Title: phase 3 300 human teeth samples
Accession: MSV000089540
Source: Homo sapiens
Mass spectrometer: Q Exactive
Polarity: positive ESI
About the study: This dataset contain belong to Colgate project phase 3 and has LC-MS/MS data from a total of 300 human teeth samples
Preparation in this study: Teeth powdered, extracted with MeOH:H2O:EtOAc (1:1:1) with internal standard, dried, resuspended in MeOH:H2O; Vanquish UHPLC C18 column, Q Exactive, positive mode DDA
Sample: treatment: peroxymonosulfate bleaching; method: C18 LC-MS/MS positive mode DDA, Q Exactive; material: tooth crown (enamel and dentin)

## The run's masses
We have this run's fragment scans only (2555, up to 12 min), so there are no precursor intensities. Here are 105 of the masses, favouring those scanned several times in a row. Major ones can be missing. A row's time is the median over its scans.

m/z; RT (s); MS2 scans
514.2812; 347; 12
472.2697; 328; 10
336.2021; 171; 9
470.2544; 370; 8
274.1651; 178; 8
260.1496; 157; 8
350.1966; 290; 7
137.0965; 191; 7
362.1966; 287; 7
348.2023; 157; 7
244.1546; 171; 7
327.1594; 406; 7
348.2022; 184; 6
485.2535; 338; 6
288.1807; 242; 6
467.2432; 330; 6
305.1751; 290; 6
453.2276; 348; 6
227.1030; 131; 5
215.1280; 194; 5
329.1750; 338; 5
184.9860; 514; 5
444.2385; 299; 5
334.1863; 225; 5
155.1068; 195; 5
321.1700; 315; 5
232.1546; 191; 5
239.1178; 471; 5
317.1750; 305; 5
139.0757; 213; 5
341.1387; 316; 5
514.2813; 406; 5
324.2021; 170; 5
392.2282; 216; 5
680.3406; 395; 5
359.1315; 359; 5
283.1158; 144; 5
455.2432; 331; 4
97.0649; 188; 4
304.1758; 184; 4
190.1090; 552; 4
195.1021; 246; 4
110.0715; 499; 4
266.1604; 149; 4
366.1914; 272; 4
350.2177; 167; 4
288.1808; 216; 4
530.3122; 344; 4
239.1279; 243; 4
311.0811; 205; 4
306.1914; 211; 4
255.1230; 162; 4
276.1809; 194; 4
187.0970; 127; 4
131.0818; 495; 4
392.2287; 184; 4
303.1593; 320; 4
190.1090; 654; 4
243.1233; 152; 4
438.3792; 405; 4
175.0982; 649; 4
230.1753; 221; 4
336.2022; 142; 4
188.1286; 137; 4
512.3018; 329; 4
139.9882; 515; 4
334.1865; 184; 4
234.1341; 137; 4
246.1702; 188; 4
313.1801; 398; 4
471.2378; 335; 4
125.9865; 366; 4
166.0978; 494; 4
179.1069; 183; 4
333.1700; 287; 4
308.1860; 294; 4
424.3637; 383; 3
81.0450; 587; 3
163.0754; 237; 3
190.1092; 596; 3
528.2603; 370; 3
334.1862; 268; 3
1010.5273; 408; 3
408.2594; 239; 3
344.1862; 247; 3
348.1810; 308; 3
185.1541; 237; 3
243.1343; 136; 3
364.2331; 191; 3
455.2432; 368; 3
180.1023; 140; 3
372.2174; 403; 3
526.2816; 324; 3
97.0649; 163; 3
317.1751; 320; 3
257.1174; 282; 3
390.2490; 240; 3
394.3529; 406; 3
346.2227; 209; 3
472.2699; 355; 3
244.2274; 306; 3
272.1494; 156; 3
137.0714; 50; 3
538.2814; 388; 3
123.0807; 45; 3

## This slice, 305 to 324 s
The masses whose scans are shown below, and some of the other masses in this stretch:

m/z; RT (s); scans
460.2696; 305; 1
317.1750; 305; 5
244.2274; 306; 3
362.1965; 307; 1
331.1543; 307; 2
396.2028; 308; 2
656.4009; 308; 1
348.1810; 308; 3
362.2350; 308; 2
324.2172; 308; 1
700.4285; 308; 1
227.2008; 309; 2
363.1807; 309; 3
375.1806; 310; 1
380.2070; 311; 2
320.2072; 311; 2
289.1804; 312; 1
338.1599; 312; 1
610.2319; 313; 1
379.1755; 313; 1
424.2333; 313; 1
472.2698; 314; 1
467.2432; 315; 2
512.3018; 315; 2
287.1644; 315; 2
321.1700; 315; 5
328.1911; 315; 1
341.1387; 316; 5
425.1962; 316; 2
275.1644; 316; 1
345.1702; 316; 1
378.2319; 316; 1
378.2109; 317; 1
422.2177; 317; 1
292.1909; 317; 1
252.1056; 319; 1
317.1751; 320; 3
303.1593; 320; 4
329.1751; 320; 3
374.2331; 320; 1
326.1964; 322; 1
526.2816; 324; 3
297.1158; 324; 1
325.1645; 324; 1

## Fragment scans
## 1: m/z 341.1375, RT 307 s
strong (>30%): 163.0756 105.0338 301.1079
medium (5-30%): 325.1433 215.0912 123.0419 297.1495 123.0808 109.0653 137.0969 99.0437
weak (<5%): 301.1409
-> Composition C20H21O5+; not identified further. Estimated probability 0.99. Likely class: Benzene and substituted derivatives.
Peak formulas, by exact mass:
m/z 99.0437 C5H7O2+
m/z 105.0338 C7H5O+
m/z 109.0653 C7H9O+
m/z 137.0969 C9H13O+
m/z 163.0756 C10H11O2+
m/z 215.0912 C10H15O5+
m/z 297.1495 C19H21O3+ loss of CO2
m/z 301.1079 C17H17O5+ loss of C3H4

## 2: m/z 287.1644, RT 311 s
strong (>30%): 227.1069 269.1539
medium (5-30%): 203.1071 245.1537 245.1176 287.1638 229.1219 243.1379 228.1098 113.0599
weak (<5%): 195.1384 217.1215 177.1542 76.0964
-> Composition C18H23O3+; not identified further. Estimated probability 1.00.
Peak formulas, by exact mass:
m/z 113.0599 C6H9O2+
m/z 195.1384 C12H19O2+ loss of C6H4O
m/z 203.1071 C13H15O2+ loss of C5H8O
m/z 227.1069 C15H15O2+ loss of C3H8O
m/z 229.1219 C15H17O2+ loss of C3H6O
m/z 243.1379 C16H19O2+ loss of C2H4O
m/z 245.1176 C15H17O3+ loss of C3H6
m/z 245.1537 C16H21O2+ loss of C2H2O
m/z 269.1539 C18H21O2+ loss of H2O
m/z 287.1638 C18H23O3+ precursor

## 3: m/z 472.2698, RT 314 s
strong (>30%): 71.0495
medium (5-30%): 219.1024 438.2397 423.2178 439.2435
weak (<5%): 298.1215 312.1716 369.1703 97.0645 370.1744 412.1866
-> Ion C27H38NO6+, likely [M+NH4]+ of C27H34O6; structure open. A better scan would help confirm this. Estimated probability 0.76.
Peak formulas, by exact mass:
m/z 71.0495 C4H7O+
m/z 97.0645 C6H9O+
m/z 219.1024 C13H15O3+
m/z 369.1703 C22H25O5+
m/z 423.2178 C26H31O5+
m/z 438.2397 C27H34O5+•

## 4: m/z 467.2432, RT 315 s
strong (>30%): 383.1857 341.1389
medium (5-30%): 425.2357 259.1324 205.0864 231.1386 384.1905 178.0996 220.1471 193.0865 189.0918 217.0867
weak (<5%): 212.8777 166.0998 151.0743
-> Ion C28H35O6+, likely [M+H]+ of C28H34O6; structure open. Estimated probability 0.87.
Peak formulas, by exact mass:
m/z 189.0918 C12H13O2+
m/z 193.0865 C11H13O3+
m/z 205.0864 C12H13O3+
m/z 217.0867 C13H13O3+
m/z 231.1386 C15H19O2+
m/z 259.1324 C16H19O3+
m/z 341.1389 C20H21O5+
m/z 383.1857 C23H27O5+ loss of C5H8O

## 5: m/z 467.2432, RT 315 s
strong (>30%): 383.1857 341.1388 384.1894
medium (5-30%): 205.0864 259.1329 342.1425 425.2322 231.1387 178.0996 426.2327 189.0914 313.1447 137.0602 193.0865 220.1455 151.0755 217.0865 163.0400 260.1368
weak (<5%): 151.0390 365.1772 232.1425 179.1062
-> Ion C28H35O6+, likely [M+H]+ of C28H34O6; structure open. Estimated probability 0.88.
Peak formulas, by exact mass:
m/z 137.0602 C8H9O2+
m/z 151.0390 C8H7O3+
m/z 151.0755 C9H11O2+
m/z 163.0400 C9H7O3+
m/z 178.0996 C11H14O2+•
m/z 179.1062 C11H15O2+
m/z 189.0914 C12H13O2+
m/z 193.0865 C11H13O3+
m/z 205.0864 C12H13O3+
m/z 217.0865 C13H13O3+
m/z 231.1387 C15H19O2+
m/z 259.1329 C16H19O3+
m/z 313.1447 C19H21O4+
m/z 341.1388 C20H21O5+
m/z 365.1772 C23H25O4+
m/z 383.1857 C23H27O5+ loss of C5H8O
m/z 425.2322 C26H33O5+ loss of C2H2O

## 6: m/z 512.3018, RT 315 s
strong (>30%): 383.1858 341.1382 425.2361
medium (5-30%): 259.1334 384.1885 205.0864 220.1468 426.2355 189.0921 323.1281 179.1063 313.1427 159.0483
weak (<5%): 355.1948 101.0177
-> Best ion formula, uncertain: C30H42NO6+. A better scan would help confirm this. Estimated probability 0.88.
Peak formulas, by exact mass:
m/z 179.1063 C11H15O2+
m/z 189.0921 C12H13O2+
m/z 205.0864 C12H13O3+
m/z 259.1334 C16H19O3+
m/z 313.1427 C19H21O4+
m/z 323.1281 C20H19O4+
m/z 341.1382 C20H21O5+
m/z 383.1858 C23H27O5+
m/z 425.2361 C29H31NO2+•

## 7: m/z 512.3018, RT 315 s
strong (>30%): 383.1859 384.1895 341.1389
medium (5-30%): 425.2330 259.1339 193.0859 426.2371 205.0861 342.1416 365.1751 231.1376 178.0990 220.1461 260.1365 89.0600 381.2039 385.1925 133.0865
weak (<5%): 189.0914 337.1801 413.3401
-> Ion C30H42NO6+, likely [M+NH4]+ of C30H38O6; structure open. A better scan would help confirm this. Estimated probability 0.83.
Peak formulas, by exact mass:
m/z 189.0914 C12H13O2+
m/z 193.0859 C11H13O3+
m/z 205.0861 C12H13O3+
m/z 231.1376 C15H19O2+
m/z 259.1339 C16H19O3+
m/z 337.1801 C22H25O3+
m/z 341.1389 C20H21O5+
m/z 365.1751 C23H25O4+
m/z 383.1859 C23H27O5+
m/z 425.2330 C26H33O5+ loss of C4H9NO

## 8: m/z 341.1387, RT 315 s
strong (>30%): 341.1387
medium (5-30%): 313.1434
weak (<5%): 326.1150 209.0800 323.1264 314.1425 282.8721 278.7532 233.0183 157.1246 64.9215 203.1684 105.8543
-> Ion C20H21O5+, likely [M+H]+ of C20H20O5; structure open. A better scan would help confirm this. Estimated probability 0.80.
Peak formulas, by exact mass:
m/z 313.1434 C19H21O4+ loss of CO
m/z 326.1150 C19H18O5+•
m/z 341.1387 C20H21O5+ precursor

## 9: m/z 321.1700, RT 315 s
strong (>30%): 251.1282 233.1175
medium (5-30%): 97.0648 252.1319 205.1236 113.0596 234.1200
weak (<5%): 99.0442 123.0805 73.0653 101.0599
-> Ion C18H25O5+, likely [M+H]+ of C18H24O5; structure open. Estimated probability 0.86.
Peak formulas, by exact mass:
m/z 73.0653 C4H9O+
m/z 97.0648 C6H9O+
m/z 99.0442 C5H7O2+
m/z 101.0599 C5H9O2+
m/z 113.0596 C6H9O2+
m/z 205.1236 C13H17O2+
m/z 233.1175 C14H17O3+ loss of C4H8O2
m/z 251.1282 C14H19O4+ loss of C4H6O

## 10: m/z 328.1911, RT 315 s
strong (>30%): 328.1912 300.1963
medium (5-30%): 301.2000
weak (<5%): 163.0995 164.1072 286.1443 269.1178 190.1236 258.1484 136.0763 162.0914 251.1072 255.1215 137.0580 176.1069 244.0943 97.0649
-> Composition C20H26NO3+; not identified further. Estimated probability 0.99.
Peak formulas, by exact mass:
m/z 97.0649 C6H9O+
m/z 136.0763 C8H10NO+
m/z 162.0914 C10H12NO+
m/z 163.0995 C10H13NO+•
m/z 164.1072 C10H14NO+
m/z 176.1069 C11H14NO+
m/z 190.1236 C12H16NO+
m/z 251.1072 C17H15O2+
m/z 258.1484 C16H20NO2+ loss of C4H6O
m/z 269.1178 C17H17O3+ loss of C3H9N
m/z 286.1443 C17H20NO3+ loss of C3H6
m/z 300.1963 C19H26NO2+ loss of CO
m/z 328.1912 C20H26NO3+ precursor

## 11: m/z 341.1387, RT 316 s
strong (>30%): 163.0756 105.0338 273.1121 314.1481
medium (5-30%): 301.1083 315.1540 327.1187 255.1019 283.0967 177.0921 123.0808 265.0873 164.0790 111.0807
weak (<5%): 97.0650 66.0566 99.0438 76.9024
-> Composition C20H21O5+; not identified further. Estimated probability 0.99.
Peak formulas, by exact mass:
m/z 97.0650 C6H9O+
m/z 99.0438 C5H7O2+
m/z 105.0338 C7H5O+
m/z 111.0807 C7H11O+
m/z 163.0756 C10H11O2+
m/z 177.0921 C11H13O2+
m/z 255.1019 C16H15O3+ loss of C4H6O2
m/z 265.0873 C17H13O3+ loss of C3H8O2
m/z 273.1121 C16H17O4+ loss of C4H4O
m/z 283.0967 C17H15O4+ loss of C3H6O
m/z 301.1083 C17H17O5+ loss of C3H4

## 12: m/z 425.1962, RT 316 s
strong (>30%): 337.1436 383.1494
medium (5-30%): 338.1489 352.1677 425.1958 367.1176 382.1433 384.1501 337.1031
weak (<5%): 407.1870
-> Best ion formula, uncertain: C25H29O6+. Estimated probability 0.62.
Peak formulas, by exact mass:
m/z 337.1436 C21H21O4+ loss of C4H8O2
m/z 352.1677 C22H24O4+•
m/z 367.1176 C21H19O6+ loss of C4H10
m/z 383.1494 C22H23O6+ loss of C3H6
m/z 407.1870 C25H27O5+ loss of H2O
m/z 425.1958 C25H29O6+ precursor

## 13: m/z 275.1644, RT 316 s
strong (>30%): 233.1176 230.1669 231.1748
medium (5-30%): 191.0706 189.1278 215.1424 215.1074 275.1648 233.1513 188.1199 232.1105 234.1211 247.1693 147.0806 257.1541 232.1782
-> Composition C17H23O3+; not identified further. Estimated probability 0.93.
Peak formulas, by exact mass:
m/z 147.0806 C10H11O+
m/z 189.1278 C13H17O+ loss of C4H6O2
m/z 191.0706 C11H11O3+ loss of C6H12
m/z 215.1074 C14H15O2+ loss of C3H8O
m/z 230.1669 C16H22O+•
m/z 231.1748 C16H23O+ loss of CO2
m/z 233.1176 C14H17O3+ loss of C3H6
m/z 247.1693 C16H23O2+ loss of CO
m/z 257.1541 C17H21O2+ loss of H2O
m/z 275.1648 C17H23O3+ precursor

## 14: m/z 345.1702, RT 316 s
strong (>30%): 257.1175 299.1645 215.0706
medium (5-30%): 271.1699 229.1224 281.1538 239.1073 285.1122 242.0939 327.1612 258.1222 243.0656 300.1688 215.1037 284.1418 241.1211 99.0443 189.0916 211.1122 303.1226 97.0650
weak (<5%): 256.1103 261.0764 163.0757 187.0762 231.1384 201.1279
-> Composition C20H25O5+; not identified further. Estimated probability 1.00.
Peak formulas, by exact mass:
m/z 97.0650 C6H9O+
m/z 99.0443 C5H7O2+
m/z 163.0757 C10H11O2+
m/z 187.0762 C12H11O2+
m/z 189.0916 C12H13O2+
m/z 201.1279 C14H17O+
m/z 211.1122 C15H15O+
m/z 215.0706 C13H11O3+
m/z 229.1224 C15H17O2+
m/z 231.1384 C15H19O2+
m/z 239.1073 C16H15O2+
m/z 242.0939 C15H14O3+•
m/z 243.0656 C14H11O4+
m/z 257.1175 C16H17O3+ loss of C4H8O2
m/z 261.0764 C14H13O5+ loss of C6H12
m/z 271.1699 C18H23O2+ loss of C2H2O3
m/z 281.1538 C19H21O2+ loss of CH2O2 + H2O
m/z 285.1122 C17H17O4+ loss of C3H8O
m/z 299.1645 C19H23O3+ loss of CH2O2
m/z 303.1226 C17H19O5+ loss of C3H6
m/z 327.1612 C20H23O4+ loss of H2O

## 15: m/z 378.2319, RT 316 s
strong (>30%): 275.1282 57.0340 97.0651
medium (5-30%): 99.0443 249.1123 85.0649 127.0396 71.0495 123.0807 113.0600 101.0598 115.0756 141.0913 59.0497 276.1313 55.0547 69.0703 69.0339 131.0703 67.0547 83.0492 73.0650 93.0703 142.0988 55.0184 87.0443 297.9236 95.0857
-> Fragments with one fitting formula: 141.0913 C8H13O2+, 127.0396 C6H7O3+, 115.0756 C6H11O2+, 113.0600 C6H9O2+, 99.0443 C5H7O2+, 97.0651 C6H9O+, 95.0857 C7H11+, 93.0703 C7H9+, 87.0443 C4H7O2+, 85.0649 C5H9O+, 73.0650 C4H9O+, 71.0495 C4H7O+, 69.0703 C5H9+, 69.0339 C4H5O+, 67.0547 C5H7+, 59.0497 C3H7O+, 57.0340 C3H5O+, 55.0547 C4H7+, 55.0184 C3H3O+.

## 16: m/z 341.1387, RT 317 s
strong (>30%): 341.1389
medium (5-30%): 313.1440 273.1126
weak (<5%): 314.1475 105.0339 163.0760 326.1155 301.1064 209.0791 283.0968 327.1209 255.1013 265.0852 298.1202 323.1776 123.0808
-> Composition C20H21O5+; not identified further. Estimated probability 0.98.
Peak formulas, by exact mass:
m/z 105.0339 C7H5O+
m/z 163.0760 C10H11O2+
m/z 255.1013 C16H15O3+ loss of C4H6O2
m/z 273.1126 C16H17O4+ loss of C4H4O
m/z 283.0968 C17H15O4+ loss of C3H6O
m/z 301.1064 C17H17O5+ loss of C3H4
m/z 313.1440 C19H21O4+ loss of CO
m/z 326.1155 C19H18O5+•
m/z 341.1389 C20H21O5+ precursor

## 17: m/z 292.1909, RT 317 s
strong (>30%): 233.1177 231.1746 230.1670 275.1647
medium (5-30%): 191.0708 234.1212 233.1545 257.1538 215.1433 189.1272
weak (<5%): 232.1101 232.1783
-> Best ion formula, uncertain: C17H26NO3+. Estimated probability 0.80.
Peak formulas, by exact mass:
m/z 189.1272 C13H17O+
m/z 191.0708 C11H11O3+
m/z 215.1433 C15H19O+ loss of C2H7NO2
m/z 230.1670 C16H22O+•
m/z 231.1746 C16H23O+ loss of CH3NO2
m/z 233.1177 C14H17O3+ loss of C3H9N
m/z 233.1545 C15H21O2+ loss of C2H5NO
m/z 257.1538 C17H21O2+ loss of H2O + NH3
m/z 275.1647 C17H23O3+ loss of NH3

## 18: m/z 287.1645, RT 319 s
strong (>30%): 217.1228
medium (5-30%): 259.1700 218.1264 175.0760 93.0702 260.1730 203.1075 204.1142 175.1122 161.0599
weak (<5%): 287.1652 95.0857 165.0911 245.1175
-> Composition C18H23O3+; not identified further. Estimated probability 0.99.
Peak formulas, by exact mass:
m/z 93.0702 C7H9+
m/z 95.0857 C7H11+
m/z 161.0599 C10H9O2+
m/z 165.0911 C10H13O2+
m/z 175.0760 C11H11O2+
m/z 175.1122 C12H15O+
m/z 203.1075 C13H15O2+ loss of C5H8O
m/z 217.1228 C14H17O2+ loss of C4H6O
m/z 245.1175 C15H17O3+ loss of C3H6
m/z 259.1700 C17H23O2+ loss of CO
m/z 287.1652 C18H23O3+ precursor

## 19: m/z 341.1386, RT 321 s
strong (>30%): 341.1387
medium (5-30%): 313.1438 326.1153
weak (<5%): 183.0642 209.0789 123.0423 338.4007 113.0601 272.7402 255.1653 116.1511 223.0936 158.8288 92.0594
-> Best ion formula, uncertain: C20H21O5+.

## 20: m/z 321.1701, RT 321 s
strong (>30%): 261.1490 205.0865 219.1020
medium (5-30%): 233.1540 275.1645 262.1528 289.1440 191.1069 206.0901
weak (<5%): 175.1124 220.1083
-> Ion C18H25O5+, likely [M+H]+ of C18H24O5; structure open. Estimated probability 0.91.
Peak formulas, by exact mass:
m/z 175.1124 C12H15O+
m/z 191.1069 C12H15O2+
m/z 205.0865 C12H13O3+
m/z 219.1020 C13H15O3+
m/z 233.1540 C15H21O2+ loss of C3H4O3
m/z 261.1490 C16H21O3+ loss of C2H4O2
m/z 275.1645 C17H23O3+ loss of CH2O2
m/z 289.1440 C17H21O4+ loss of CH4O

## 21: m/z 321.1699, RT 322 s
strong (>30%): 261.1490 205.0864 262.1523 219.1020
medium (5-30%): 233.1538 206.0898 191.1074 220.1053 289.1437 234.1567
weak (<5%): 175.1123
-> Ion C18H25O5+, likely [M+H]+ of C18H24O5; structure open. Estimated probability 0.91.
Peak formulas, by exact mass:
m/z 175.1123 C12H15O+
m/z 191.1074 C12H15O2+
m/z 205.0864 C12H13O3+
m/z 219.1020 C13H15O3+
m/z 233.1538 C15H21O2+ loss of C3H4O3
m/z 261.1490 C16H21O3+ loss of C2H4O2
m/z 289.1437 C17H21O4+ loss of CH4O

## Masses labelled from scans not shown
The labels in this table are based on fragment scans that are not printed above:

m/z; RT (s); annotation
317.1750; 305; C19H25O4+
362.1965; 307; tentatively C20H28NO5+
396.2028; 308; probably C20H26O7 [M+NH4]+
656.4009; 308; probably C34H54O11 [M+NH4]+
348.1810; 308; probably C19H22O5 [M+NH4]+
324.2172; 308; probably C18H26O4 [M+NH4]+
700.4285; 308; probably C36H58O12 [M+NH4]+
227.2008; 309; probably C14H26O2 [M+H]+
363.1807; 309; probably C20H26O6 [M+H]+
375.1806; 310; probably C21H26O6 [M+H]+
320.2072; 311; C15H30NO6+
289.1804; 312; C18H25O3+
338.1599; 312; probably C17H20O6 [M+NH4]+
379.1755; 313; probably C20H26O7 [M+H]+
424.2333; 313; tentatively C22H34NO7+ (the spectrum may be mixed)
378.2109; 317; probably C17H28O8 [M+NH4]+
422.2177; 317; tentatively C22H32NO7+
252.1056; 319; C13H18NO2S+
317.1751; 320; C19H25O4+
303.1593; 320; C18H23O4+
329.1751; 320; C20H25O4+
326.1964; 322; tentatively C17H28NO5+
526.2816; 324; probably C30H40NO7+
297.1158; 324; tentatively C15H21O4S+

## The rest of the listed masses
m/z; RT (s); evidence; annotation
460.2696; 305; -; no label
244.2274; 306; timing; probably [M+NH4]+ of the molecule that gives 227.2008 (C14H26O2)
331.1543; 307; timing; probably [M+H]+ of the molecule that gives 348.1810 (C19H22O5)
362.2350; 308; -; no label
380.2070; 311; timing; probably [M+NH4]+ of the molecule that gives 363.1807 (C20H26O6)
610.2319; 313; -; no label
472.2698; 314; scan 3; probably C27H34O6 [M+NH4]+
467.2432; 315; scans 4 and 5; probably C28H34O6 [M+H]+
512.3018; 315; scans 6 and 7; probably C30H38O6 [M+NH4]+
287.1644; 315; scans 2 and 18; C18H23O3+
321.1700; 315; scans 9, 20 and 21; probably C18H24O5 [M+H]+
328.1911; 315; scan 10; C20H26NO3+
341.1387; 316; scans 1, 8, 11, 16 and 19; probably C20H20O5 [M+H]+
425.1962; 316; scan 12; tentatively C25H29O6+
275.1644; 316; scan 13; C17H23O3+
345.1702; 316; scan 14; C20H25O5+
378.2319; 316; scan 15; no label
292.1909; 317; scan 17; tentatively C17H26NO3+
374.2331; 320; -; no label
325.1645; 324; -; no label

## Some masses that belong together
- At 308 s, 2 masses probably come from one molecule, C19H22O5: 348.1810 [M+NH4]+ and 331.1543 [M+H]+.
- At 309 s, 2 masses probably come from one molecule, C14H26O2: 227.2008 [M+H]+ and 244.2274 [M+NH4]+.
- At 309 s, 2 masses probably come from one molecule, C20H26O6: 363.1807 [M+H]+ and 380.2070 [M+NH4]+.